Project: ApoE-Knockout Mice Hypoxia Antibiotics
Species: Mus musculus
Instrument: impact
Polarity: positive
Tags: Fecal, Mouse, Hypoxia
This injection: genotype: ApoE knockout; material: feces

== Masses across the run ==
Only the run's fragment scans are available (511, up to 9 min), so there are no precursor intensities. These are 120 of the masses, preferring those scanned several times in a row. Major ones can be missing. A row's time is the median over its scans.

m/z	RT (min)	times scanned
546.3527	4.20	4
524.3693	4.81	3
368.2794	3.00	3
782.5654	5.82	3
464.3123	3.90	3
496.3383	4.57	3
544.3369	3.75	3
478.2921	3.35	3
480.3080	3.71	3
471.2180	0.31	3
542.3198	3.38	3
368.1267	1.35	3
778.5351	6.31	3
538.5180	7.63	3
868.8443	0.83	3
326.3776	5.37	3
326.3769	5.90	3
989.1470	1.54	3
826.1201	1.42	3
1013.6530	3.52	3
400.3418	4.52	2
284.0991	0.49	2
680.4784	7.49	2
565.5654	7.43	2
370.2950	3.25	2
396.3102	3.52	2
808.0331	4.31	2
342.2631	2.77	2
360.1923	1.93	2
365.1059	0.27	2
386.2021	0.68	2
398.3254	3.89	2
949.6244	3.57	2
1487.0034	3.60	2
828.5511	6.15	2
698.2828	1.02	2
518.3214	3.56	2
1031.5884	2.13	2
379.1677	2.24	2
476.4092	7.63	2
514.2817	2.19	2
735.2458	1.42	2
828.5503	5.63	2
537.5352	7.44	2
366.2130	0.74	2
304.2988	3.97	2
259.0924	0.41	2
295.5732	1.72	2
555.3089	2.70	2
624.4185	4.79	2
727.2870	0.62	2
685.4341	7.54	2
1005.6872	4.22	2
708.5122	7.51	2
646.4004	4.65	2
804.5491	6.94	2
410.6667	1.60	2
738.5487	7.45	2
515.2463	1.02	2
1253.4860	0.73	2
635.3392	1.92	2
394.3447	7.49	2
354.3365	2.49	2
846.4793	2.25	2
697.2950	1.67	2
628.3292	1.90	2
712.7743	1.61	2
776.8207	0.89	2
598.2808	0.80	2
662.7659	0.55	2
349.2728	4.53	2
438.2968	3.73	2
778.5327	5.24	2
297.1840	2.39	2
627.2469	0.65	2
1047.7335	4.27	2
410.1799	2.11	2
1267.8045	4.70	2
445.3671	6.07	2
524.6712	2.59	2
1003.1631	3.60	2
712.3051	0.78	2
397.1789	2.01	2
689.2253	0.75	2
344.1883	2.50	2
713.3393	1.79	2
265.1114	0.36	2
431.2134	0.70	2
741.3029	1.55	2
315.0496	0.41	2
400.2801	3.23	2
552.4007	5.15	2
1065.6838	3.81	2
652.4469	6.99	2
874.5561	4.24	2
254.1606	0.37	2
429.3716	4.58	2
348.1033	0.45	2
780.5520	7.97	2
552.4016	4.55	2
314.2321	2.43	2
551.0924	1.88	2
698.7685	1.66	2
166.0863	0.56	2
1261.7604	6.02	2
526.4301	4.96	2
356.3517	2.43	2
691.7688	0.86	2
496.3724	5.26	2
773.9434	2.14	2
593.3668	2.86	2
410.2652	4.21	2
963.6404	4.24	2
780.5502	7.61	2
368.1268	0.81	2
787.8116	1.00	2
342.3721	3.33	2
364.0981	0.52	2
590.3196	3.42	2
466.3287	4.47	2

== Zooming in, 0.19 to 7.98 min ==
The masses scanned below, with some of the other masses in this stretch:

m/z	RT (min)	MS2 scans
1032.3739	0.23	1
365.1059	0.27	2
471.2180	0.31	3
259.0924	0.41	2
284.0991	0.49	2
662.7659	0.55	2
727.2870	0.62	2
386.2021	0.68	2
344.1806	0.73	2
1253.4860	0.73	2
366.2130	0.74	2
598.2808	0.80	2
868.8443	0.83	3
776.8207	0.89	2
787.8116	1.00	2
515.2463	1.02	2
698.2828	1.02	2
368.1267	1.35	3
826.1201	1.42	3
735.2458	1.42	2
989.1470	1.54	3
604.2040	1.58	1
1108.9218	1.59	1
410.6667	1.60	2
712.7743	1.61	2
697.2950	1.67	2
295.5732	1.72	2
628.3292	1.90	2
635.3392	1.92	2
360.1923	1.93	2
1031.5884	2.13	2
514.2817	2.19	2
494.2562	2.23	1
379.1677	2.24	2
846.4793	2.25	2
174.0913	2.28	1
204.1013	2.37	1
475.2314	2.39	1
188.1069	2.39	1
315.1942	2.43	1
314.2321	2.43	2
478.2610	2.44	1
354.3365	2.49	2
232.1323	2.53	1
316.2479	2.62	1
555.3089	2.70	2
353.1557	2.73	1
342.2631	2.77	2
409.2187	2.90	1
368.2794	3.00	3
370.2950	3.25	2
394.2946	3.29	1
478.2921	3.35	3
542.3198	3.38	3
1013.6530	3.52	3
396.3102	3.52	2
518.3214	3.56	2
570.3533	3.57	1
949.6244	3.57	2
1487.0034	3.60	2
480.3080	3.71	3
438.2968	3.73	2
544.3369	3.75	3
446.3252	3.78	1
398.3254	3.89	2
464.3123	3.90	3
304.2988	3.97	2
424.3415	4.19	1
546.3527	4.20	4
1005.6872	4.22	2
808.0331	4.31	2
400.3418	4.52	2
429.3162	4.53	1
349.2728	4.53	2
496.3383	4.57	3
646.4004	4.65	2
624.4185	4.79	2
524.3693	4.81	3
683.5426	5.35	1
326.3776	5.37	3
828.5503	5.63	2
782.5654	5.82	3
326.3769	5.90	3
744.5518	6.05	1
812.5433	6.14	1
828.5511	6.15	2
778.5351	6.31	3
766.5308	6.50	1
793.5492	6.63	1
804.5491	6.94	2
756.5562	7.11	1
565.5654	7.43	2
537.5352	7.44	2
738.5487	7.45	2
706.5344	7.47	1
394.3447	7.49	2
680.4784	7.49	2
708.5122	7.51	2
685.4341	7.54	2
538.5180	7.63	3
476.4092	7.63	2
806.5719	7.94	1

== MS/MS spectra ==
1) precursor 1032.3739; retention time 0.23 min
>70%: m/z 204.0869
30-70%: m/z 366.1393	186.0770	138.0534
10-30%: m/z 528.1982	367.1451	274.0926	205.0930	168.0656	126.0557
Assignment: Best ion formula, uncertain: C37H66N3O30+. Class: Organooxygen compounds.
Assigned peaks:
- m/z 366.1393 C14H24NO10+
- m/z 274.0926 C11H16NO7+
- m/z 204.0869 C8H14NO5+
- m/z 186.0770 C8H12NO4+
- m/z 168.0656 C8H10NO3+
- m/z 126.0557 C6H8NO2+

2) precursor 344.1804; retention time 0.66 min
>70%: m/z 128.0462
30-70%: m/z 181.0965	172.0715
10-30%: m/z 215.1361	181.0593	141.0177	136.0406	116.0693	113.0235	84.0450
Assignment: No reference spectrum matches. Formula: undetermined. By mass alone: 113.0235 C5H5O3+, 84.0450 C4H6NO+. Commonly read as 84.0450 (glutamate or glutamine fragment), though other structures fit.

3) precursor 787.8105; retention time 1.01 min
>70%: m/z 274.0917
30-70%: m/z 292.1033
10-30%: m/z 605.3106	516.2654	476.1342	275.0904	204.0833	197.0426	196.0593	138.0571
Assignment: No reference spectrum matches. Formula: undetermined.

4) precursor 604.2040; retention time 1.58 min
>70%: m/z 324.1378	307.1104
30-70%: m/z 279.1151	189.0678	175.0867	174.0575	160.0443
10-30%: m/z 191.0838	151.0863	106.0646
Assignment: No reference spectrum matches. Formula: undetermined. By mass alone: 106.0646 C7H8N+.

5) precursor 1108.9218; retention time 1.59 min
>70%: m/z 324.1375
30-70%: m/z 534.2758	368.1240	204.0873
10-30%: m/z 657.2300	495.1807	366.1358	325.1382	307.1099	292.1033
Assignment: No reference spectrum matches. Formula: undetermined.

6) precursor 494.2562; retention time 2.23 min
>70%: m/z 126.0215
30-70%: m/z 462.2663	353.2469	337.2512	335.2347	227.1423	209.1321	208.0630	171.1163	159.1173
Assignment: Composition C26H40NO6S+; not identified further. This ion alone may not settle the call.
Assigned peaks:
- m/z 353.2469 C24H33O2+
- m/z 337.2512 C24H33O+
- m/z 335.2347 C24H31O+
- m/z 227.1423 C16H19O+
- m/z 209.1321 C16H17+
- m/z 208.0630 C7H14NO4S+
- m/z 171.1163 C13H15+
- m/z 159.1173 C12H15+
- m/z 126.0215 C2H8NO3S+

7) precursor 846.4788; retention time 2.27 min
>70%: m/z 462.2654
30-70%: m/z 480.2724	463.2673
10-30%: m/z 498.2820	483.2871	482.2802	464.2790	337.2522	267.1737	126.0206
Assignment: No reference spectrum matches. Formula: undetermined.

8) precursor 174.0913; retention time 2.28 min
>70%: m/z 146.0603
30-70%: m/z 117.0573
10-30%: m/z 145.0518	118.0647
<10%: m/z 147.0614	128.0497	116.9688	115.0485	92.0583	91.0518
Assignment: Likely formula C11H11NO ([M+H]+, ion C11H12NO+).
Assigned peaks:
- m/z 146.0603 C9H8NO+
- m/z 145.0518 C9H7NO+•
- m/z 128.0497 C9H6N+
- m/z 118.0647 C8H8N+
- m/z 117.0573 C8H7N+•
Ranked candidates for C11H11NO [M+H]+:
- 18% 8-ethoxyquinoline, CCOc1cccc2cccnc12
- 82% something else

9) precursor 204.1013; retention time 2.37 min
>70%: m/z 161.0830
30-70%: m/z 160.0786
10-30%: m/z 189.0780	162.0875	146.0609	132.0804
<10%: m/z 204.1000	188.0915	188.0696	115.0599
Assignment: Best ion formula, uncertain: C12H14NO2+. This spectrum alone may not be enough to confirm it.
Assigned peaks:
- m/z 204.1000 C12H14NO2+ precursor
- m/z 189.0780 C11H11NO2+•
- m/z 188.0696 C11H10NO2+
- m/z 161.0830 C10H11NO+•
- m/z 132.0804 C9H10N+

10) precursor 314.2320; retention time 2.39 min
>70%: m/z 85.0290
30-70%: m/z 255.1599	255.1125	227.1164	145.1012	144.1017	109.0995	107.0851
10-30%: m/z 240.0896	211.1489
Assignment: Level 3: CAR 10:1 | C17H31NO4 | [M+H]+.
Assigned peaks:
- m/z 255.1599 C14H23O4+
- m/z 211.1489 C16H19+
- m/z 145.1012 C11H13+
- m/z 144.1017 C7H14NO2+
- m/z 107.0851 C8H11+
- m/z 85.0290 C4H5O2+

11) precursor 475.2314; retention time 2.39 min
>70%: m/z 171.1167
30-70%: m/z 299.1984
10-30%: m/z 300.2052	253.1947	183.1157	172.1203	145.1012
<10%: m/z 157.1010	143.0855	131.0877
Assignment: Likely formula C26H34O8 ([M+H]+, ion C26H35O8+).
Assigned peaks:
- m/z 299.1984 C20H27O2+
- m/z 253.1947 C19H25+
- m/z 183.1157 C14H15+
- m/z 171.1167 C13H15+
- m/z 157.1010 C12H13+
- m/z 145.1012 C11H13+
- m/z 143.0855 C11H11+

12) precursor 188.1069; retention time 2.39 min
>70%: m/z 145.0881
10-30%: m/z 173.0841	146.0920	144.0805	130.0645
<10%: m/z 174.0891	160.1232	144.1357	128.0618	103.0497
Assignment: Likely formula C12H13NO ([M+H]+, ion C12H14NO+).
Assigned peaks:
- m/z 173.0841 C11H11NO+•
- m/z 145.0881 C10H11N+•
- m/z 144.0805 C10H10N+
- m/z 130.0645 C9H8N+

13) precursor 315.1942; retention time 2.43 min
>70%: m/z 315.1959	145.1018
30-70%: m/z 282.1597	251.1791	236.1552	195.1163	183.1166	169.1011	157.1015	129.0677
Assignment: Composition C20H27O3+; not identified further. Class: Prenol lipids.
Assigned peaks:
- m/z 315.1959 C20H27O3+ precursor
- m/z 282.1597 C19H22O2+•
- m/z 251.1791 C19H23+
- m/z 236.1552 C18H20+•
- m/z 195.1163 C15H15+
- m/z 183.1166 C14H15+
- m/z 169.1011 C13H13+
- m/z 157.1015 C12H13+
- m/z 145.1018 C11H13+

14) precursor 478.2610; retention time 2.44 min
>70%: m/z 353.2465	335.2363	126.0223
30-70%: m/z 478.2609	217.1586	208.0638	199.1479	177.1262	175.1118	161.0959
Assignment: Likely formula C26H39NO5S ([M+H]+, ion C26H40NO5S+). Class: Steroids and steroid derivatives.
Assigned peaks:
- m/z 478.2609 C26H40NO5S+ precursor
- m/z 353.2465 C24H33O2+
- m/z 335.2363 C24H31O+
- m/z 217.1586 C15H21O+
- m/z 208.0638 C7H14NO4S+
- m/z 199.1479 C15H19+
- m/z 177.1262 C12H17O+
- m/z 175.1118 C12H15O+
- m/z 161.0959 C11H13O+
- m/z 126.0223 C2H8NO3S+
Ranked candidates:
- 17% CC(CCC(=O)NCCS(=O)(=O)O)C1CCC2C3C=CC4=CC(=O)CCC4(C)C3CCC12C as [M+H]+ (in silico)
- 6% CC(CCC(=O)NCCS(=O)(=O)O)C1CCC2C3C(O)CC4=CC(=O)CCC4(C)C3CCC12C as [M+H-H2O]+
- 77% something else

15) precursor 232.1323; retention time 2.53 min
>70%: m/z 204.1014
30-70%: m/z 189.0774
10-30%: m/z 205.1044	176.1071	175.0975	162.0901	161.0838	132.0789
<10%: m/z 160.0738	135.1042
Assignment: Composition C14H18NO2+; not identified further.
Assigned peaks:
- m/z 204.1014 C12H14NO2+
- m/z 189.0774 C11H11NO2+•
- m/z 176.1071 C11H14NO+
- m/z 161.0838 C10H11NO+•
Ranked candidates for C14H17NO2 [M+H]+:
- 17% 6-ethoxy-2,2,4-trimethylquinolin-8-one, CCOC1=CC(=O)C2=NC(C)(C)C=C(C)C2=C1
- 83% something else

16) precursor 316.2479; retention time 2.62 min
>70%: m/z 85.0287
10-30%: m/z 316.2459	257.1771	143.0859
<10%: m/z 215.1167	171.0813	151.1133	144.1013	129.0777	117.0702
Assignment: Composition C17H34NO4+; not identified further.
Assigned peaks:
- m/z 316.2459 C17H34NO4+ precursor
- m/z 144.1013 C7H14NO2+
- m/z 143.0859 C11H11+
- m/z 117.0702 C9H9+
- m/z 85.0287 C4H5O2+

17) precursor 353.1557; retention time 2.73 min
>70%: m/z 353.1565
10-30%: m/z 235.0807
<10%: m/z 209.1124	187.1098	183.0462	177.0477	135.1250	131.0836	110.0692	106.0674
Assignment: Best ion formula, uncertain: C16H26NaO7+. This ion alone may not settle the call.

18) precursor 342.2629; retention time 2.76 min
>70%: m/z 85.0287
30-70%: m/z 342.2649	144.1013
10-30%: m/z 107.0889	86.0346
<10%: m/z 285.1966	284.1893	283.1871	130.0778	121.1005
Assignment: Composition C19H36NO4+; not identified further.
Assigned peaks:
- m/z 342.2649 C19H36NO4+ precursor
- m/z 144.1013 C7H14NO2+
- m/z 121.1005 C9H13+
- m/z 85.0287 C4H5O2+

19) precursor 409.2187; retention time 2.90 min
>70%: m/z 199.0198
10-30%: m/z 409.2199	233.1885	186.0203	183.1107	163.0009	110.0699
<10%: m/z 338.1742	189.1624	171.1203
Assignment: Best ion formula, uncertain: C20H34NaO7+. This scan alone may not settle the call.
Assigned peaks:
- m/z 409.2199 C20H34NaO7+ precursor
- m/z 233.1885 C14H26NaO+
- m/z 199.0198 C6H8NaO6+
- m/z 189.1624 C14H21+
- m/z 163.0009 C6H4NaO4+
Ranked candidates for C20H34O7 [M+Na]+:
- 11% CCCCCCCCCCCCCC(=O)OCC(O)C1OC(=O)C(O)=C1O
- 6% CCCCCCCCCCCCC(=O)COC1=C(O)C(=O)OC1C(O)CO
- 3% CCCCCCCCCCCCCC(=O)OC1=C(O)C(C(O)CO)OC1=O
- 80% something else

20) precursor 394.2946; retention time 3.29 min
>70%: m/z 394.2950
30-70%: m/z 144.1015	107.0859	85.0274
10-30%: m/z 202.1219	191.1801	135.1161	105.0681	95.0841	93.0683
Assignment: Lipid: CAR 16:3 (C23H39NO4, [M+H]+). Double-bond position and branching are not determined.
Assigned peaks:
- m/z 394.2950 C23H40NO4+ precursor
- m/z 202.1219 C13H16NO+
- m/z 191.1801 C14H23+
- m/z 144.1015 C7H14NO2+
- m/z 135.1161 C10H15+
- m/z 107.0859 C8H11+
- m/z 85.0274 C4H5O2+

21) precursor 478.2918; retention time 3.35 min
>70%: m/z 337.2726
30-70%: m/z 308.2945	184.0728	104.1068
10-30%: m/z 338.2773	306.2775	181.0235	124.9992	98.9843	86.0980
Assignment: Composition C23H45NO7P+; not identified further.
Assigned peaks:
- m/z 337.2726 C21H37O3+
- m/z 308.2945 C20H38NO+
- m/z 306.2775 C20H36NO+
- m/z 184.0728 C5H15NO4P+
- m/z 124.9992 C2H6O4P+
- m/z 104.1068 C5H14NO+
- m/z 98.9843 H4O4P+

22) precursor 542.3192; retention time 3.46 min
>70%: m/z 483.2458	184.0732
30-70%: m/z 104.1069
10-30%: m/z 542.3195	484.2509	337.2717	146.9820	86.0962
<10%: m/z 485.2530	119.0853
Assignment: Composition C26H50NNaO7P+; not identified further. Class: Glycerophospholipids.
Assigned peaks:
- m/z 542.3195 C26H50NNaO7P+ precursor
- m/z 483.2458 C23H41NaO7P+
- m/z 146.9820 C2H5NaO4P+
- m/z 119.0853 C9H11+
- m/z 104.1069 C5H14NO+
- m/z 86.0962 C5H12N+

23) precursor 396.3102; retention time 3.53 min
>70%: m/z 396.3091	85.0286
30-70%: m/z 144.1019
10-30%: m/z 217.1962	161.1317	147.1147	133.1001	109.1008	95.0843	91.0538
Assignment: Likely formula C23H42NO4 ([M]+, ion C23H42NO4+). Class: Fatty Acyls.
Assigned peaks:
- m/z 396.3091 C23H42NO4+ precursor
- m/z 217.1962 C16H25+
- m/z 161.1317 C12H17+
- m/z 144.1019 C7H14NO2+
- m/z 133.1001 C10H13+
- m/z 109.1008 C8H13+
- m/z 91.0538 C7H7+
- m/z 85.0286 C4H5O2+

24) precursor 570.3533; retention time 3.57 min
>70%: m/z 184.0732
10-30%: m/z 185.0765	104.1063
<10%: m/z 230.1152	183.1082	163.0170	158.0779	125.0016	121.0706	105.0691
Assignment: [M+H]+ of LPC 22:5, C30H52NO7P (rule-based lipid annotation). Double-bond position and branching are not determined.
Assigned peaks:
- m/z 230.1152 C7H21NO5P+
- m/z 184.0732 C5H15NO4P+
- m/z 105.0691 C8H9+
- m/z 104.1063 C5H14NO+

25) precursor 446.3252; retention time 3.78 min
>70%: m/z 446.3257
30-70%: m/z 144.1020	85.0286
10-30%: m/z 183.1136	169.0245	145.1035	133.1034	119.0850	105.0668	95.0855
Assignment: Composition C27H44NO4+; not identified further.
Assigned peaks:
- m/z 446.3257 C27H44NO4+ precursor
- m/z 144.1020 C7H14NO2+
- m/z 119.0850 C9H11+
- m/z 95.0855 C7H11+
- m/z 85.0286 C4H5O2+

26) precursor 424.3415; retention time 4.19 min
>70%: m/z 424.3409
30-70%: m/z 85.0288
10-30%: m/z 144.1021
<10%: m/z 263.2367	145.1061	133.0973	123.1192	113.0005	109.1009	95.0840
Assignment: Composition C25H46NO4+; not identified further. Class: Fatty Acyls.
Assigned peaks:
- m/z 424.3409 C25H46NO4+ precursor
- m/z 263.2367 C18H31O+
- m/z 144.1021 C7H14NO2+
- m/z 109.1009 C8H13+
- m/z 85.0288 C4H5O2+

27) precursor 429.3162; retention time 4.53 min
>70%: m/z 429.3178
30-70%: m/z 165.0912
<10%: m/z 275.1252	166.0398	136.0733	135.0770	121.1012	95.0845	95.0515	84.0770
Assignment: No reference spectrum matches. Formula: undetermined. By mass alone: 121.1012 C9H13+.

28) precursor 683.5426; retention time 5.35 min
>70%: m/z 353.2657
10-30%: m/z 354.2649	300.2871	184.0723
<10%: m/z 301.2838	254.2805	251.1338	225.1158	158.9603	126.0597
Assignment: Composition C38H76NaO8+; not identified further.
Assigned peaks:
- m/z 353.2657 C19H38NaO4+

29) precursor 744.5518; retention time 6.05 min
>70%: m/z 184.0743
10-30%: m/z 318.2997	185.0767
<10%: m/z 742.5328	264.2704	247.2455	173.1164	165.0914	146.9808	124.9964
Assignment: Best ion formula, uncertain: C41H79NO8P+.
Assigned peaks:
- m/z 318.2997 C18H40NO3+
- m/z 173.1164 C9H17O3+
- m/z 165.0914 C10H13O2+

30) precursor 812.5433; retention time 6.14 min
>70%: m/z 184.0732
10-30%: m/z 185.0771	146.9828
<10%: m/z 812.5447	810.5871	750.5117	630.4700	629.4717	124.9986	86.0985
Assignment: Best ion formula, uncertain: C42H80NNaO10P+. This ion alone may not settle the call.

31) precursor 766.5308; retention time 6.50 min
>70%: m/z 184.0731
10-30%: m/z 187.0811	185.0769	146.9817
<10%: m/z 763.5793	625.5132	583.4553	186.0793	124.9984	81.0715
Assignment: Best ion formula, uncertain: C41H78NNaO8P+. This ion alone may not settle the call.
Assigned peaks:
- m/z 625.5132 C39H70NaO4+
- m/z 146.9817 C2H5NaO4P+

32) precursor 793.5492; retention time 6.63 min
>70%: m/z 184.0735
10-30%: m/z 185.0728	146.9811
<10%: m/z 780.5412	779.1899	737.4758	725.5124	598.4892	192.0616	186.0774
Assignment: Best ion formula, uncertain: C44H78N2O8P+.
Assigned peaks:
- m/z 184.0735 C5H15NO4P+

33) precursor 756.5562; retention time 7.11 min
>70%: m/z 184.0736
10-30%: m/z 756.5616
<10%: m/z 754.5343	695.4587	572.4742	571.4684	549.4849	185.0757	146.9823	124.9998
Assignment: Likely formula C42H78NO8P ([M+H]+, ion C42H79NO8P+). Class: Glycerophospholipids.
Assigned peaks:
- m/z 756.5616 C42H79NO8P+ precursor
- m/z 571.4684 C37H63O4+
- m/z 184.0736 C5H15NO4P+

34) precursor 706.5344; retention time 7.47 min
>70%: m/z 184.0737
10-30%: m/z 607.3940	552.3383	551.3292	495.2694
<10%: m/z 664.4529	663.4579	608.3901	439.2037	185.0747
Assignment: Lipid: PC 30:0 (C38H76NO8P, [M+H]+).
Assigned peaks:
- m/z 184.0737 C5H15NO4P+

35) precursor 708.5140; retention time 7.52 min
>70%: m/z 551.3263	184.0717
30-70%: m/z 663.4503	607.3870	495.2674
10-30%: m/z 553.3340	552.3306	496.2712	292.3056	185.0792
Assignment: Best ion formula, uncertain: C37H75NO9P+. This scan alone may not settle the call.

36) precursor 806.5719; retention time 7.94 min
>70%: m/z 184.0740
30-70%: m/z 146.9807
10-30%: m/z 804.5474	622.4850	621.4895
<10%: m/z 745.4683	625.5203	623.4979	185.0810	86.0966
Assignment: Likely formula C46H80NO8P ([M+H]+, ion C46H81NO8P+). Class: Glycerophospholipids.
Assigned peaks:
- m/z 625.5203 C41H69O4+
- m/z 622.4850 C40H64NO4+
- m/z 185.0810 C9H13O4+
- m/z 184.0740 C5H15NO4P+
- m/z 86.0966 C5H12N+

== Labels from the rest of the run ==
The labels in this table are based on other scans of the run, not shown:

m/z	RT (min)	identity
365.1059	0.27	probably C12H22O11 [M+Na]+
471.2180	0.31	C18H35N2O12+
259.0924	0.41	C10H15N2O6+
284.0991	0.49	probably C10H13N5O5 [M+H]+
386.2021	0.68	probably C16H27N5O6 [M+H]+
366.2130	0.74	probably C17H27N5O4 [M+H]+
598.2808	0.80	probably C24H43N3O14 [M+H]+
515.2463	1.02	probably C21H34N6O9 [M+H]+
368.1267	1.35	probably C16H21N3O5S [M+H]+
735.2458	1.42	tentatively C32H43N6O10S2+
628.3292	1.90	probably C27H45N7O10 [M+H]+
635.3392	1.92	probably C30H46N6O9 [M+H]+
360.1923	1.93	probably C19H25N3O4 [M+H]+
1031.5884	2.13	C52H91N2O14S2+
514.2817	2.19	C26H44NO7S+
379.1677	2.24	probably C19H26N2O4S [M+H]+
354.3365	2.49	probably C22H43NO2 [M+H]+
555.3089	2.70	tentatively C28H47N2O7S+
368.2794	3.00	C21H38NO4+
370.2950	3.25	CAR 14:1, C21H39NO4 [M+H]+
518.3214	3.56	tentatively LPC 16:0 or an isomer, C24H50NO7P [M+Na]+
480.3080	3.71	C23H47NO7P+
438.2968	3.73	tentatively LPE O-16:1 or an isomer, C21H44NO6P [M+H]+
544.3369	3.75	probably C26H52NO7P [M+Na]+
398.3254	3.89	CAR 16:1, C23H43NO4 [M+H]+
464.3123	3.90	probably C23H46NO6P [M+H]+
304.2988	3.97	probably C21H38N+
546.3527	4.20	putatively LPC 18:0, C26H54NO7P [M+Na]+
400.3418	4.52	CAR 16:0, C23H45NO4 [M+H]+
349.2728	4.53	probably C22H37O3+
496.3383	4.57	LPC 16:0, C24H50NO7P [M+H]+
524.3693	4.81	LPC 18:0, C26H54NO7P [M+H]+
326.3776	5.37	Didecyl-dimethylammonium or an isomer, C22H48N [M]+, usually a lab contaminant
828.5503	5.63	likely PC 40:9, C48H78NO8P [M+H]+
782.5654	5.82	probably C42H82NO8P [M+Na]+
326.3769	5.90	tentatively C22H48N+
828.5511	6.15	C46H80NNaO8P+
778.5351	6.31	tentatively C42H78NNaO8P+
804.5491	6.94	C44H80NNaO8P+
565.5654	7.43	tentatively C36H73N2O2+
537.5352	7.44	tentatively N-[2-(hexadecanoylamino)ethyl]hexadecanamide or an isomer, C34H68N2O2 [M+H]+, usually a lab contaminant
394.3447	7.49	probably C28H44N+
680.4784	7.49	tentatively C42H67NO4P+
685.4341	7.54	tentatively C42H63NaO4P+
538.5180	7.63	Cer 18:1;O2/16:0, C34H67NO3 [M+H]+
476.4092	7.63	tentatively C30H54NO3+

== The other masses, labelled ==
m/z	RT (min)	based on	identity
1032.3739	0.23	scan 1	tentatively C37H66N3O30+
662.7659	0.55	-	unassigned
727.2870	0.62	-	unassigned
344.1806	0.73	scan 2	unassigned
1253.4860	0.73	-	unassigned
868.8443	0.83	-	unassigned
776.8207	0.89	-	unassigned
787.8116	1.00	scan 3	unassigned
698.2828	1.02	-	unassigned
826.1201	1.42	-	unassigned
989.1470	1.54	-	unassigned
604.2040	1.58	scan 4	unassigned
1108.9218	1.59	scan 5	unassigned
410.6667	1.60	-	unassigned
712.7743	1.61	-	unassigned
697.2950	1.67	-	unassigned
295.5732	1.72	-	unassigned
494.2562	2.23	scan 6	probably C26H40NO6S+
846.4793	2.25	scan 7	unassigned
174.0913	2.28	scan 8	probably C11H11NO [M+H]+
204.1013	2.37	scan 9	tentatively C12H14NO2+
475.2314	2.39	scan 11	probably C26H34O8 [M+H]+
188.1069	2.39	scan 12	probably C12H13NO [M+H]+
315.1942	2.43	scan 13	C20H27O3+
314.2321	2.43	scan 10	CAR 10:1, C17H31NO4 [M+H]+
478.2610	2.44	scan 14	probably C26H39NO5S [M+H]+
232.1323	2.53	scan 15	C14H18NO2+
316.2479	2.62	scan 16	C17H34NO4+
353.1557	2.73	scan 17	tentatively C16H26NaO7+
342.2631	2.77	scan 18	C19H36NO4+
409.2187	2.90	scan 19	tentatively C20H34NaO7+
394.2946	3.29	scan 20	CAR 16:3, C23H39NO4 [M+H]+
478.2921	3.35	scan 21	C23H45NO7P+
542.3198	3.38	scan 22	C26H50NNaO7P+
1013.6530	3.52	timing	probably [2M+Na]+ of the molecule that gives 518.3214 (tentatively LPC 16:0 or an isomer)
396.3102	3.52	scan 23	probably C23H42NO4 [M]+
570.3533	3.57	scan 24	LPC 22:5, C30H52NO7P [M+H]+
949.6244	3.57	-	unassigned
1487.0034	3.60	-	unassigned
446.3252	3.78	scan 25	C27H44NO4+
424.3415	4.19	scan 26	C25H46NO4+
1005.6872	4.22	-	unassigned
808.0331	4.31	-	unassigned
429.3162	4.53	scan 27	unassigned
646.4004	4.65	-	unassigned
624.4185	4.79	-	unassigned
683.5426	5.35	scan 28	C38H76NaO8+
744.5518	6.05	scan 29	tentatively C41H79NO8P+
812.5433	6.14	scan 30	tentatively C42H80NNaO10P+
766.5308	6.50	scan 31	tentatively C41H78NNaO8P+
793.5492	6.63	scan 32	tentatively C44H78N2O8P+
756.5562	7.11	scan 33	probably C42H78NO8P [M+H]+
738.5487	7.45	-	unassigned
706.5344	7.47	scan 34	PC 30:0, C38H76NO8P [M+H]+
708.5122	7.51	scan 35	tentatively C37H75NO9P+
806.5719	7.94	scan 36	probably C46H80NO8P [M+H]+

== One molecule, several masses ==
- At 3.56 min, 2 masses probably come from one molecule, tentatively LPC 16:0 or an isomer (C24H50NO7P): 518.3214 [M+Na]+ and 1013.6530 [2M+Na]+.